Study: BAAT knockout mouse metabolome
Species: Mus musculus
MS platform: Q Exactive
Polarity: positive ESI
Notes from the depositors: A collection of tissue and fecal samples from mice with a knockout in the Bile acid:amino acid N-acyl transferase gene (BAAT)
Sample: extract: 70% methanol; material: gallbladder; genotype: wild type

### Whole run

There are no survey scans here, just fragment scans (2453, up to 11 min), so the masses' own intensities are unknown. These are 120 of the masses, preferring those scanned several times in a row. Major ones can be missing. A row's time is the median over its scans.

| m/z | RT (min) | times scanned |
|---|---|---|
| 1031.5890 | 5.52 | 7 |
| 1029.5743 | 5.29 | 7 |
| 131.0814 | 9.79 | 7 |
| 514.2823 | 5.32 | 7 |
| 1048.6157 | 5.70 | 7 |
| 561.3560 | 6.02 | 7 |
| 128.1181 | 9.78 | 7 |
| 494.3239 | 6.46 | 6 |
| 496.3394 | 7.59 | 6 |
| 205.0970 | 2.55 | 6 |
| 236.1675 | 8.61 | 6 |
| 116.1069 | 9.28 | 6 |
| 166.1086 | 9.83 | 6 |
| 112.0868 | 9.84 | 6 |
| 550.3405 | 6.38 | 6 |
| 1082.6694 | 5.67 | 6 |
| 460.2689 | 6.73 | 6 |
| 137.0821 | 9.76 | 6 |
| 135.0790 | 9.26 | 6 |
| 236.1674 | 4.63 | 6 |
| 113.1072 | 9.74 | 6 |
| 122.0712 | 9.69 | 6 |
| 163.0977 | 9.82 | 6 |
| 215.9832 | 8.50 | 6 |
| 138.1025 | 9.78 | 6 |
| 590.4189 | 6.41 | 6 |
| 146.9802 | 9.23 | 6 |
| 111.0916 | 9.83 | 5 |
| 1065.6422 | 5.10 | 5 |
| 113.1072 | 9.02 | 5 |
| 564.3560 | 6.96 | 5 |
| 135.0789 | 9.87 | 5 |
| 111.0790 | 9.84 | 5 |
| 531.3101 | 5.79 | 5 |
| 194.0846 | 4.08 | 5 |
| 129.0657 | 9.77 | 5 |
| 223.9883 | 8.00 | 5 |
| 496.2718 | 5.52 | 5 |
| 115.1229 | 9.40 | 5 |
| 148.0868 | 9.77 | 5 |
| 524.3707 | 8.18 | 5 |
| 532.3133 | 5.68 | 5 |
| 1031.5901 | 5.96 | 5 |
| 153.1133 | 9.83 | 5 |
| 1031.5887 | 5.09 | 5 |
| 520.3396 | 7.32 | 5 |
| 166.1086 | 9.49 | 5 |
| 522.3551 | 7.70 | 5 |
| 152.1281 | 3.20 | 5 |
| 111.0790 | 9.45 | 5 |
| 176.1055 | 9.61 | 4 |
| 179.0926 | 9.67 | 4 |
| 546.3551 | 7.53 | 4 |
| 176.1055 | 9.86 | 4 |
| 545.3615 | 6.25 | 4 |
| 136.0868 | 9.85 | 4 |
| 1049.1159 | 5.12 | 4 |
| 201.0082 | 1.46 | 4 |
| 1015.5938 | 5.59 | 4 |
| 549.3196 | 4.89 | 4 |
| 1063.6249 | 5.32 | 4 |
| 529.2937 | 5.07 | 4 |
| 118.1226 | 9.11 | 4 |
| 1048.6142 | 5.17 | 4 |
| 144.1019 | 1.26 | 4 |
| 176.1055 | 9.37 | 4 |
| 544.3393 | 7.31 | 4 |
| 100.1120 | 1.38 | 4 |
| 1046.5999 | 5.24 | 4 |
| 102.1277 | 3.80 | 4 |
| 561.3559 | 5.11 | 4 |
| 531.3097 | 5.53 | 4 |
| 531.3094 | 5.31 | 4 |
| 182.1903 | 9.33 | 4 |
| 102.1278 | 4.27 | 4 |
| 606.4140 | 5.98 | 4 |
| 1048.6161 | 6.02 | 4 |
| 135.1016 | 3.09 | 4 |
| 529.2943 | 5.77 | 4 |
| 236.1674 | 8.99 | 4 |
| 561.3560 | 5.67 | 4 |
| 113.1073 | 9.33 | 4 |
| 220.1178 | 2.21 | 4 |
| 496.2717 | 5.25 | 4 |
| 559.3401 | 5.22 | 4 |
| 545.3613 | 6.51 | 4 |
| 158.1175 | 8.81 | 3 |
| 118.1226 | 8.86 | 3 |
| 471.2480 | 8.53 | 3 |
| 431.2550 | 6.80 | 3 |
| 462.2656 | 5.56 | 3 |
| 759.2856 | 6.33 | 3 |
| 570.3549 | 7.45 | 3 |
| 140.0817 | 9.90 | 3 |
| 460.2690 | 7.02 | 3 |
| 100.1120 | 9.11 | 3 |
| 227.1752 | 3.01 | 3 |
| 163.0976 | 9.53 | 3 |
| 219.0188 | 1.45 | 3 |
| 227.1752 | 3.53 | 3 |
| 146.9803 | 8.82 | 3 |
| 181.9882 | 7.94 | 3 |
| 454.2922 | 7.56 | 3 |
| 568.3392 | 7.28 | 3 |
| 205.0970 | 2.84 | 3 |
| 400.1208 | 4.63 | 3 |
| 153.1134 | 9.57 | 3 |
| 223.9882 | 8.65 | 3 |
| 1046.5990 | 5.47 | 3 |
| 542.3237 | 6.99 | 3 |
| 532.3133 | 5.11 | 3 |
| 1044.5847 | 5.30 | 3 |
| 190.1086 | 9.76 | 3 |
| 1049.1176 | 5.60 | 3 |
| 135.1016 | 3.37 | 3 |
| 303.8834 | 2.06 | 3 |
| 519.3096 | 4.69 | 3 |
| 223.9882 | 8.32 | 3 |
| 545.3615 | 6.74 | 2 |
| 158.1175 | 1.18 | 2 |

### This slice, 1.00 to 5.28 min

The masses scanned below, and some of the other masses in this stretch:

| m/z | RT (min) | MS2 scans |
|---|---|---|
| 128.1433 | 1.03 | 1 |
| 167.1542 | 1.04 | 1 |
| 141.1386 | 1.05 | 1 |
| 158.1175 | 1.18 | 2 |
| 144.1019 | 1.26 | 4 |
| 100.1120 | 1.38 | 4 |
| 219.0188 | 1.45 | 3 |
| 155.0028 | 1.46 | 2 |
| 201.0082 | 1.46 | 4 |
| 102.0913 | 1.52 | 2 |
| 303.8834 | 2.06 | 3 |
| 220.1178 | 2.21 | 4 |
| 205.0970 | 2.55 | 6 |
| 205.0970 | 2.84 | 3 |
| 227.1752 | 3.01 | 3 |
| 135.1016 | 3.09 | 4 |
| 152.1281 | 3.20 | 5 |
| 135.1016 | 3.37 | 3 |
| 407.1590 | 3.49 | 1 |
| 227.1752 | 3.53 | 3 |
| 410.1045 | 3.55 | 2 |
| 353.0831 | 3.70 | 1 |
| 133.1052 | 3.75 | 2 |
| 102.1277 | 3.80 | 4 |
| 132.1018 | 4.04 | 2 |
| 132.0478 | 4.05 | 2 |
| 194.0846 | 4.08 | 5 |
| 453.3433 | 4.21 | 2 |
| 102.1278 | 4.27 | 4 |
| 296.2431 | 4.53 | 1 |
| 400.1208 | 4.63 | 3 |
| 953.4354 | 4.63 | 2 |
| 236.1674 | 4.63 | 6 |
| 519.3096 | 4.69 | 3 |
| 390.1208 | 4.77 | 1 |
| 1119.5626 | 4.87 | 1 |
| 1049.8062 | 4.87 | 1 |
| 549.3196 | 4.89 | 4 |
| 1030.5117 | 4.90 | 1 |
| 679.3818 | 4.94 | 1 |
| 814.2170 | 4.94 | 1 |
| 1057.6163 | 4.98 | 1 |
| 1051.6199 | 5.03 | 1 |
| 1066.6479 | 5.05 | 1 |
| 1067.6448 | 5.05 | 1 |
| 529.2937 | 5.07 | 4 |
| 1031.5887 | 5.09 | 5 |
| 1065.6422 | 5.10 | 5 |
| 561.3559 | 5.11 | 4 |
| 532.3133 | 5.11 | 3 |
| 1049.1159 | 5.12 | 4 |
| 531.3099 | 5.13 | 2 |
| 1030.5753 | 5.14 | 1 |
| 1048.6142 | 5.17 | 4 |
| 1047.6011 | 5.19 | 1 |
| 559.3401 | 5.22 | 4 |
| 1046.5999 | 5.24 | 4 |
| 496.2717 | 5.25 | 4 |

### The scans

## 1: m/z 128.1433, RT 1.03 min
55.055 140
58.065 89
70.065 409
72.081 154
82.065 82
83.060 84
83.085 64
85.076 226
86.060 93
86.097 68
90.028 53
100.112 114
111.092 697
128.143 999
C8H18N+; most likely C8H17N as [M+H]+. No structure assigned.

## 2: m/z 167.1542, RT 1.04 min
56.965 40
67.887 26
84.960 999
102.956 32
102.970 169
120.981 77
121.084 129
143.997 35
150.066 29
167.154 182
Tentative composition C10H19N2+. This scan alone may not settle the call. Much of the strong signal is not assigned to this ion.

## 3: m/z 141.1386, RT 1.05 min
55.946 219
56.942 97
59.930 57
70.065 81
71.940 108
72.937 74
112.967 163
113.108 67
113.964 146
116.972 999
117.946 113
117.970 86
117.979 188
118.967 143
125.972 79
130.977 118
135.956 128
Tentative composition C8H17N2+. This scan alone may not settle the call. Much of the strong signal is not assigned to this ion.

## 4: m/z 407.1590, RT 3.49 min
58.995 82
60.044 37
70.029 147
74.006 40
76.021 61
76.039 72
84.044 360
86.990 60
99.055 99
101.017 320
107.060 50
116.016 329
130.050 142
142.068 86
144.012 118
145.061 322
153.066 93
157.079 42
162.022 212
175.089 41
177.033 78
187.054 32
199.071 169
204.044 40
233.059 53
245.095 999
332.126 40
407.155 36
Tentative composition C15H27N4O7S+. Confidence 0.53.
Peak formulas, by exact mass: 407.155 C15H27N4O7S+ (precursor) | 332.126 C13H22N3O5S+ | 245.095 C10H17N2O3S+ | 233.059 C8H13N2O4S+ | 199.071 C8H11N2O4+ | 175.089 C7H15N2OS+ | 162.022 C5H8NO3S+ | 157.079 C7H13N2S+ | 153.066 C7H9N2O2+ | 145.061 C5H9N2O3+ | 144.012 C5H6NO2S+ | 142.068 C7H12NS+ | 130.050 C5H8NO3+ | 116.016 C4H6NOS+ | 107.060 C6H7N2+ | 101.017 C3H5N2S+ | 99.055 C4H7N2O+ | 86.990 C3H3OS+ | 84.044 C4H6NO+ | 76.039 C2H6NO2+ | 76.021 C2H6NS+ | 70.029 C3H4NO+ | 58.995 C2H3S+

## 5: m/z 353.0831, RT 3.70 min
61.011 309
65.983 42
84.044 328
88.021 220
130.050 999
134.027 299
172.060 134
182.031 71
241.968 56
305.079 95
C12H21N2O6S2+; most likely C12H20N2O6S2 as [M+H]+. No structure assigned. Confidence 0.89. Likely class: Carboxylic acids and derivatives.
Peak formulas, by exact mass: 305.079 C11H17N2O6S+ | 182.031 C5H12NO2S2+ | 172.060 C7H10NO4+ | 134.027 C4H8NO2S+ | 130.050 C5H8NO3+ | 88.021 C3H6NS+ | 84.044 C4H6NO+ | 61.011 C2H5S+
Structure candidates for C12H20N2O6S2 [M+H]+, most likely first: CSCSCC(NC(=O)CCC(NC(C)=O)C(=O)O)C(=O)O (in silico): 0.17 | other: 0.83

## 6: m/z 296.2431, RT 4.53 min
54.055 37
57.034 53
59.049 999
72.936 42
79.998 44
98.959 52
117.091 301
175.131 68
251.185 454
C14H34NO5+; most likely C14H30O5 as [M+NH4]+. No structure assigned. Confidence 0.70.
Peak formulas, by exact mass: 251.185 C12H27O5+ | 117.091 C6H13O2+ | 59.049 C3H7O+ | 57.034 C3H5O+
Structure candidates for C14H30O5 [M+NH4]+, most likely first: CCOCC(C)OCC(C)OCC(C)OCC(C)O: 0.27 | 2-[2-[2-(2-ethoxypropoxy)propoxy]propoxy]propan-1-ol, CCOC(C)COC(C)COC(C)COC(C)CO: 0.08 | CCOCCCOCCCOCCCOCCCO (in silico): 0.03 | other: 0.62

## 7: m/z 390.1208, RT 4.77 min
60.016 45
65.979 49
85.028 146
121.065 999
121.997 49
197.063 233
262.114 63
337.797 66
Small ions: 121.065 C8H9O+, 85.028 C4H5O2+.

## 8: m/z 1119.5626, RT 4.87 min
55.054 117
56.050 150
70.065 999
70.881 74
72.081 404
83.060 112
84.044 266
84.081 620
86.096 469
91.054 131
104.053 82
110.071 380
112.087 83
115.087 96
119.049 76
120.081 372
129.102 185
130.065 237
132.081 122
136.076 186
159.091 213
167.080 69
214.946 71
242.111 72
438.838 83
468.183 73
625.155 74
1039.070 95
Small ions: 159.091 C10H11N2+, 136.076 C8H10NO+, 132.081 C9H10N+, 130.065 C9H8N+, 129.102 C6H13N2O+, 120.081 C8H10N+, 115.087 C5H11N2O+, 112.087 C5H10N3+, 110.071 C5H8N3+, 91.054 C7H7+, 86.096 C5H12N+, 84.081 C5H10N+, 84.044 C4H6NO+, 83.060 C4H7N2+, 72.081 C4H10N+, 70.065 C4H8N+, 56.050 C3H6N+, 55.054 C4H7+. Possible markers: 159.091 (tryptophan immonium), 136.076 (tyrosine immonium), 130.065 (indole methylene).

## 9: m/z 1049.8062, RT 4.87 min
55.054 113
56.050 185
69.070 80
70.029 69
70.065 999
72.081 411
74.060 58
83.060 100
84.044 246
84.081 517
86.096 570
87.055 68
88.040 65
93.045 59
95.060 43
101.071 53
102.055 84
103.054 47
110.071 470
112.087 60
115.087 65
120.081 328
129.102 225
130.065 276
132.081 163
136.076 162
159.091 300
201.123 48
Small ions: 159.091 C10H11N2+, 136.076 C8H10NO+, 132.081 C9H10N+, 130.065 C9H8N+, 129.102 C6H13N2O+, 120.081 C8H10N+, 115.087 C5H11N2O+, 112.087 C5H10N3+, 110.071 C5H8N3+, 102.055 C4H8NO2+, 101.071 C4H9N2O+, 93.045 C5H5N2+, 88.040 C3H6NO2+, 87.055 C3H7N2O+, 86.096 C5H12N+, 84.081 C5H10N+, 84.044 C4H6NO+, 83.060 C4H7N2+, 74.060 C3H8NO+, 72.081 C4H10N+, 70.065 C4H8N+, 70.029 C3H4NO+, 69.070 C5H9+, 56.050 C3H6N+, 55.054 C4H7+. Possible markers: 159.091 (tryptophan immonium), 136.076 (tyrosine immonium), 130.065 (indole methylene).

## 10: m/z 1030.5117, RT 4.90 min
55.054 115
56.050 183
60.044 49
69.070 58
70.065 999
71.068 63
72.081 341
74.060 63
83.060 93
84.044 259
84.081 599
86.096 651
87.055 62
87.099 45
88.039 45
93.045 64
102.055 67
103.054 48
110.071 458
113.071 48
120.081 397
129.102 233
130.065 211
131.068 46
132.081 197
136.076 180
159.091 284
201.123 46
Small ions: 159.091 C10H11N2+, 136.076 C8H10NO+, 132.081 C9H10N+, 130.065 C9H8N+, 129.102 C6H13N2O+, 120.081 C8H10N+, 110.071 C5H8N3+, 102.055 C4H8NO2+, 93.045 C5H5N2+, 87.055 C3H7N2O+, 86.096 C5H12N+, 84.081 C5H10N+, 84.044 C4H6NO+, 83.060 C4H7N2+, 74.060 C3H8NO+, 72.081 C4H10N+, 70.065 C4H8N+, 69.070 C5H9+, 56.050 C3H6N+, 55.054 C4H7+. Possible markers: 159.091 (tryptophan immonium), 136.076 (tyrosine immonium), 130.065 (indole methylene).

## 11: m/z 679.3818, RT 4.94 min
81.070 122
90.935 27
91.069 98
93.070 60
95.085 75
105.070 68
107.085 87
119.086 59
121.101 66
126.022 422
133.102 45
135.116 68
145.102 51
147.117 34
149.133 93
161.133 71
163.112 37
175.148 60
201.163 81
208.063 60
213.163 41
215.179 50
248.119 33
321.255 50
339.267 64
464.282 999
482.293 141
C32H59N2O11S+; most likely C32H55NO11S as [M+NH4]+. No structure assigned.

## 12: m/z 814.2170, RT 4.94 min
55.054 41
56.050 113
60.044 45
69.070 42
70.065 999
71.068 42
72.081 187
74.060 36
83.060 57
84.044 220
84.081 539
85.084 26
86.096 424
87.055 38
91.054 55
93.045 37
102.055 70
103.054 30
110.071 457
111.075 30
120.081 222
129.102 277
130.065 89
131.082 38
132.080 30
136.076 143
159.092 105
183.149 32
Small ions: 159.092 C10H11N2+, 136.076 C8H10NO+, 130.065 C9H8N+, 129.102 C6H13N2O+, 120.081 C8H10N+, 110.071 C5H8N3+, 102.055 C4H8NO2+, 91.054 C7H7+, 86.096 C5H12N+, 84.081 C5H10N+, 84.044 C4H6NO+, 83.060 C4H7N2+, 72.081 C4H10N+, 70.065 C4H8N+, 56.050 C3H6N+. Possible markers: 120.081 (phenylalanine immonium), 110.071 (histidine immonium), 86.096 (leucine or isoleucine immonium).

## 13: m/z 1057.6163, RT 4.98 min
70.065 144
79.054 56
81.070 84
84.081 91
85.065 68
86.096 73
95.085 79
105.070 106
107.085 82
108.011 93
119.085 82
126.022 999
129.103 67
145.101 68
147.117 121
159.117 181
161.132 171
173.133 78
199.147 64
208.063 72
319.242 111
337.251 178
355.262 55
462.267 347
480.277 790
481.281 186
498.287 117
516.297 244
Small ions: 173.133 C13H17+, 161.132 C12H17+, 159.117 C12H15+, 147.117 C11H15+, 145.101 C11H13+, 119.085 C9H11+, 107.085 C8H11+, 105.070 C8H9+, 95.085 C7H11+, 86.096 C5H12N+, 85.065 C5H9O+, 84.081 C5H10N+, 81.070 C6H9+, 79.054 C6H7+, 70.065 C4H8N+.

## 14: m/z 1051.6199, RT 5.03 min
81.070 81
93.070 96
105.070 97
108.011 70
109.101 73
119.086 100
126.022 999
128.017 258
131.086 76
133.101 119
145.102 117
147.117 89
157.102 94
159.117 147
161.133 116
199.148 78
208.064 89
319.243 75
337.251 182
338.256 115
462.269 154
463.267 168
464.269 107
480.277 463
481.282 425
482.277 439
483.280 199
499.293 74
Tentative composition C48H97N2O18P2+. The call may need more than this one scan. Confidence 0.64.
Peak formulas, by exact mass: 338.256 C19H34N2O3+• | 337.251 C24H33O+ | 161.133 C12H17+ | 159.117 C12H15+ | 147.117 C11H15+ | 145.102 C11H13+ | 133.101 C10H13+ | 131.086 C10H11+ | 119.086 C9H11+ | 109.101 C8H13+ | 105.070 C8H9+ | 93.070 C7H9+ | 81.070 C6H9+

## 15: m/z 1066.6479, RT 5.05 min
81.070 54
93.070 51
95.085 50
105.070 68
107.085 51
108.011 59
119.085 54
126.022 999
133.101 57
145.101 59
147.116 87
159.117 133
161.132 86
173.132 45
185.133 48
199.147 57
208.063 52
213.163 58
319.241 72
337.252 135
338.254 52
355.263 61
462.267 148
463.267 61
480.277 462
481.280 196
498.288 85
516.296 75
Small ions: 161.132 C12H17+, 159.117 C12H15+, 147.116 C11H15+, 145.101 C11H13+, 133.101 C10H13+, 119.085 C9H11+, 107.085 C8H11+, 105.070 C8H9+, 93.070 C7H9+, 81.070 C6H9+.

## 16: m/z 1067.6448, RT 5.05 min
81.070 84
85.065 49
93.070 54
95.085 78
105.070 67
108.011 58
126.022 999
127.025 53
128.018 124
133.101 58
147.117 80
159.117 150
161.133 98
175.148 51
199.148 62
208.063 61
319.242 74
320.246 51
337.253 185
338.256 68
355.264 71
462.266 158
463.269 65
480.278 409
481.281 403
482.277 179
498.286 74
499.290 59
Small ions: 161.133 C12H17+, 159.117 C12H15+, 147.117 C11H15+, 133.101 C10H13+, 105.070 C8H9+, 95.085 C7H11+, 93.070 C7H9+, 81.070 C6H9+.

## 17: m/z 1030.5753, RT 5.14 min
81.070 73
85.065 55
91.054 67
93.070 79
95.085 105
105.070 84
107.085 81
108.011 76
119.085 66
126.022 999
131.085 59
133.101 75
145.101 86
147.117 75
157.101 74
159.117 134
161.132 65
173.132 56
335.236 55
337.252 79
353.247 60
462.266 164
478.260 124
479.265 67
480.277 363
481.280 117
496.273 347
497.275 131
Small ions: 173.132 C13H17+, 161.132 C12H17+, 159.117 C12H15+, 157.101 C12H13+, 147.117 C11H15+, 145.101 C11H13+, 133.101 C10H13+, 131.085 C10H11+, 119.085 C9H11+, 107.085 C8H11+, 105.070 C8H9+, 95.085 C7H11+, 93.070 C7H9+, 91.054 C7H7+, 85.065 C5H9O+, 81.070 C6H9+.

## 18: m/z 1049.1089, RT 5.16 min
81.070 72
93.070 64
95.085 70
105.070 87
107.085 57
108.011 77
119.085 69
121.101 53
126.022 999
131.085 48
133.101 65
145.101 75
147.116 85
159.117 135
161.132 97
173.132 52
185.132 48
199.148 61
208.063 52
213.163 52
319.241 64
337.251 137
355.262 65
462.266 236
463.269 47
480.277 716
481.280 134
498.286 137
Small ions: 173.132 C13H17+, 161.132 C12H17+, 159.117 C12H15+, 147.116 C11H15+, 145.101 C11H13+, 133.101 C10H13+, 121.101 C9H13+, 119.085 C9H11+, 107.085 C8H11+, 105.070 C8H9+, 95.085 C7H11+, 93.070 C7H9+, 81.070 C6H9+.

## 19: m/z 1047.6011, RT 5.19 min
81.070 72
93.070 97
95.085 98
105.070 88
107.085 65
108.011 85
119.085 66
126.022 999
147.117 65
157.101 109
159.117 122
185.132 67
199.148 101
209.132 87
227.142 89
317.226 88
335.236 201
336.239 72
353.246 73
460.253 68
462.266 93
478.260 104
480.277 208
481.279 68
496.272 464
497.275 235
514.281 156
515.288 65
Small ions: 159.117 C12H15+, 157.101 C12H13+, 147.117 C11H15+, 119.085 C9H11+, 107.085 C8H11+, 105.070 C8H9+, 95.085 C7H11+, 93.070 C7H9+, 81.070 C6H9+.

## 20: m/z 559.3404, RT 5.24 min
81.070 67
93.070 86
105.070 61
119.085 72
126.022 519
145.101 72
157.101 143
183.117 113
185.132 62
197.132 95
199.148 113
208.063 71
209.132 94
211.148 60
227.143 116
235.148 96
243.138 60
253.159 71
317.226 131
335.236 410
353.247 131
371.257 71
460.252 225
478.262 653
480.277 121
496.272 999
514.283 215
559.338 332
Mass differences fit C2H7N to 514.283. Small ions: 157.101 C12H13+, 145.101 C11H13+, 119.085 C9H11+, 105.070 C8H9+, 93.070 C7H9+, 81.070 C6H9+. Ranked ion formulas (unconfirmed): C28H51N2O7S+ 0.16.

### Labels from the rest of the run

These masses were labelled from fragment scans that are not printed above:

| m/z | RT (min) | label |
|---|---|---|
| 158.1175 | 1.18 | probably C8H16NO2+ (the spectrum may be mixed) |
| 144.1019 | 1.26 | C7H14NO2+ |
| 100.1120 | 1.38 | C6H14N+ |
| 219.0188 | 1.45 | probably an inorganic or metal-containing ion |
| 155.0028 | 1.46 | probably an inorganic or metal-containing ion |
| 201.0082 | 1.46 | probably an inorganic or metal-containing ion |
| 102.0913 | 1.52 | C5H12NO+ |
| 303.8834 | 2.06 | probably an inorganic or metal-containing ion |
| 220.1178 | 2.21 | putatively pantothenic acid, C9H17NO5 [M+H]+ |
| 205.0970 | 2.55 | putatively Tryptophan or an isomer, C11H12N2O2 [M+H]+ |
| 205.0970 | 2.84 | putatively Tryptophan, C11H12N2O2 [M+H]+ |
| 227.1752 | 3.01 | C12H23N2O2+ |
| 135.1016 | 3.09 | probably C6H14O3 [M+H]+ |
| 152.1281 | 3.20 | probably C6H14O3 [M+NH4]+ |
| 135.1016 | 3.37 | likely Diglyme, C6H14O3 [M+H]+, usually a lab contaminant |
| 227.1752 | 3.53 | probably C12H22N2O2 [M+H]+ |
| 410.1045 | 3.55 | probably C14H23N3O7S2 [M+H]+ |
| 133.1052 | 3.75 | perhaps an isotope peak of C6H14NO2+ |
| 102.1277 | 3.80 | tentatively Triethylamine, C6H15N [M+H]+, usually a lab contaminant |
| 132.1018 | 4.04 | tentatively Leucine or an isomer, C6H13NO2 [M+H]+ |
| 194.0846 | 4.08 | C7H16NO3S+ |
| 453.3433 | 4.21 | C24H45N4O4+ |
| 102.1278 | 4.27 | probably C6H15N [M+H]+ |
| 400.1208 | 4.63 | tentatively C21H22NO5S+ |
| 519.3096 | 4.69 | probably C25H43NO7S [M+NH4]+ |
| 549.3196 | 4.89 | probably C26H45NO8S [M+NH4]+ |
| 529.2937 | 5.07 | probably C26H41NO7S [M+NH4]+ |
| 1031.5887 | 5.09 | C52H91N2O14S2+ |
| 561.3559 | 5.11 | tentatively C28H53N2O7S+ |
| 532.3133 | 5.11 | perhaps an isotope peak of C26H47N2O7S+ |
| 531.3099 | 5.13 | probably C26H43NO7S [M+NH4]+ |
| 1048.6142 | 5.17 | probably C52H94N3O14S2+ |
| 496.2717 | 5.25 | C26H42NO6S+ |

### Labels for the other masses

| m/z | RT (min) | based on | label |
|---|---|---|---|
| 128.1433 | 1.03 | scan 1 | probably C8H17N [M+H]+ |
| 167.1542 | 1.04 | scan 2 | tentatively C10H19N2+ (the spectrum may be mixed) |
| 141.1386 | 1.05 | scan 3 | tentatively C8H17N2+ (the spectrum may be mixed) |
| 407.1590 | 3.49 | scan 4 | tentatively C15H27N4O7S+ |
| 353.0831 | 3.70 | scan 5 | probably C12H20N2O6S2 [M+H]+ |
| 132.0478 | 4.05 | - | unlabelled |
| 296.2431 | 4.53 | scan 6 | probably C14H30O5 [M+NH4]+ |
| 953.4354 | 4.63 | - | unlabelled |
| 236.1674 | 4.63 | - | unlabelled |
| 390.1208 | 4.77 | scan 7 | unlabelled |
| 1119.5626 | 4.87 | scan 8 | unlabelled |
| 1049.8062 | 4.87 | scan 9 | unlabelled |
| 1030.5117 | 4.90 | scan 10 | unlabelled |
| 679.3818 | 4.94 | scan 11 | probably C32H55NO11S [M+NH4]+ |
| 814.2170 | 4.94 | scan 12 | unlabelled |
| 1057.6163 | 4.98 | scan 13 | unlabelled |
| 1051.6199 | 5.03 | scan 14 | tentatively C48H97N2O18P2+ |
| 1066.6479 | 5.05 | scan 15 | unlabelled |
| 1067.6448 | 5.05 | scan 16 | unlabelled |
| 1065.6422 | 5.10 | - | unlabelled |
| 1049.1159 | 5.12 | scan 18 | unlabelled |
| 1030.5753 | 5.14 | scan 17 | unlabelled |
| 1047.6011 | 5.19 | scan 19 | unlabelled |
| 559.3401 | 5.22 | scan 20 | unlabelled |
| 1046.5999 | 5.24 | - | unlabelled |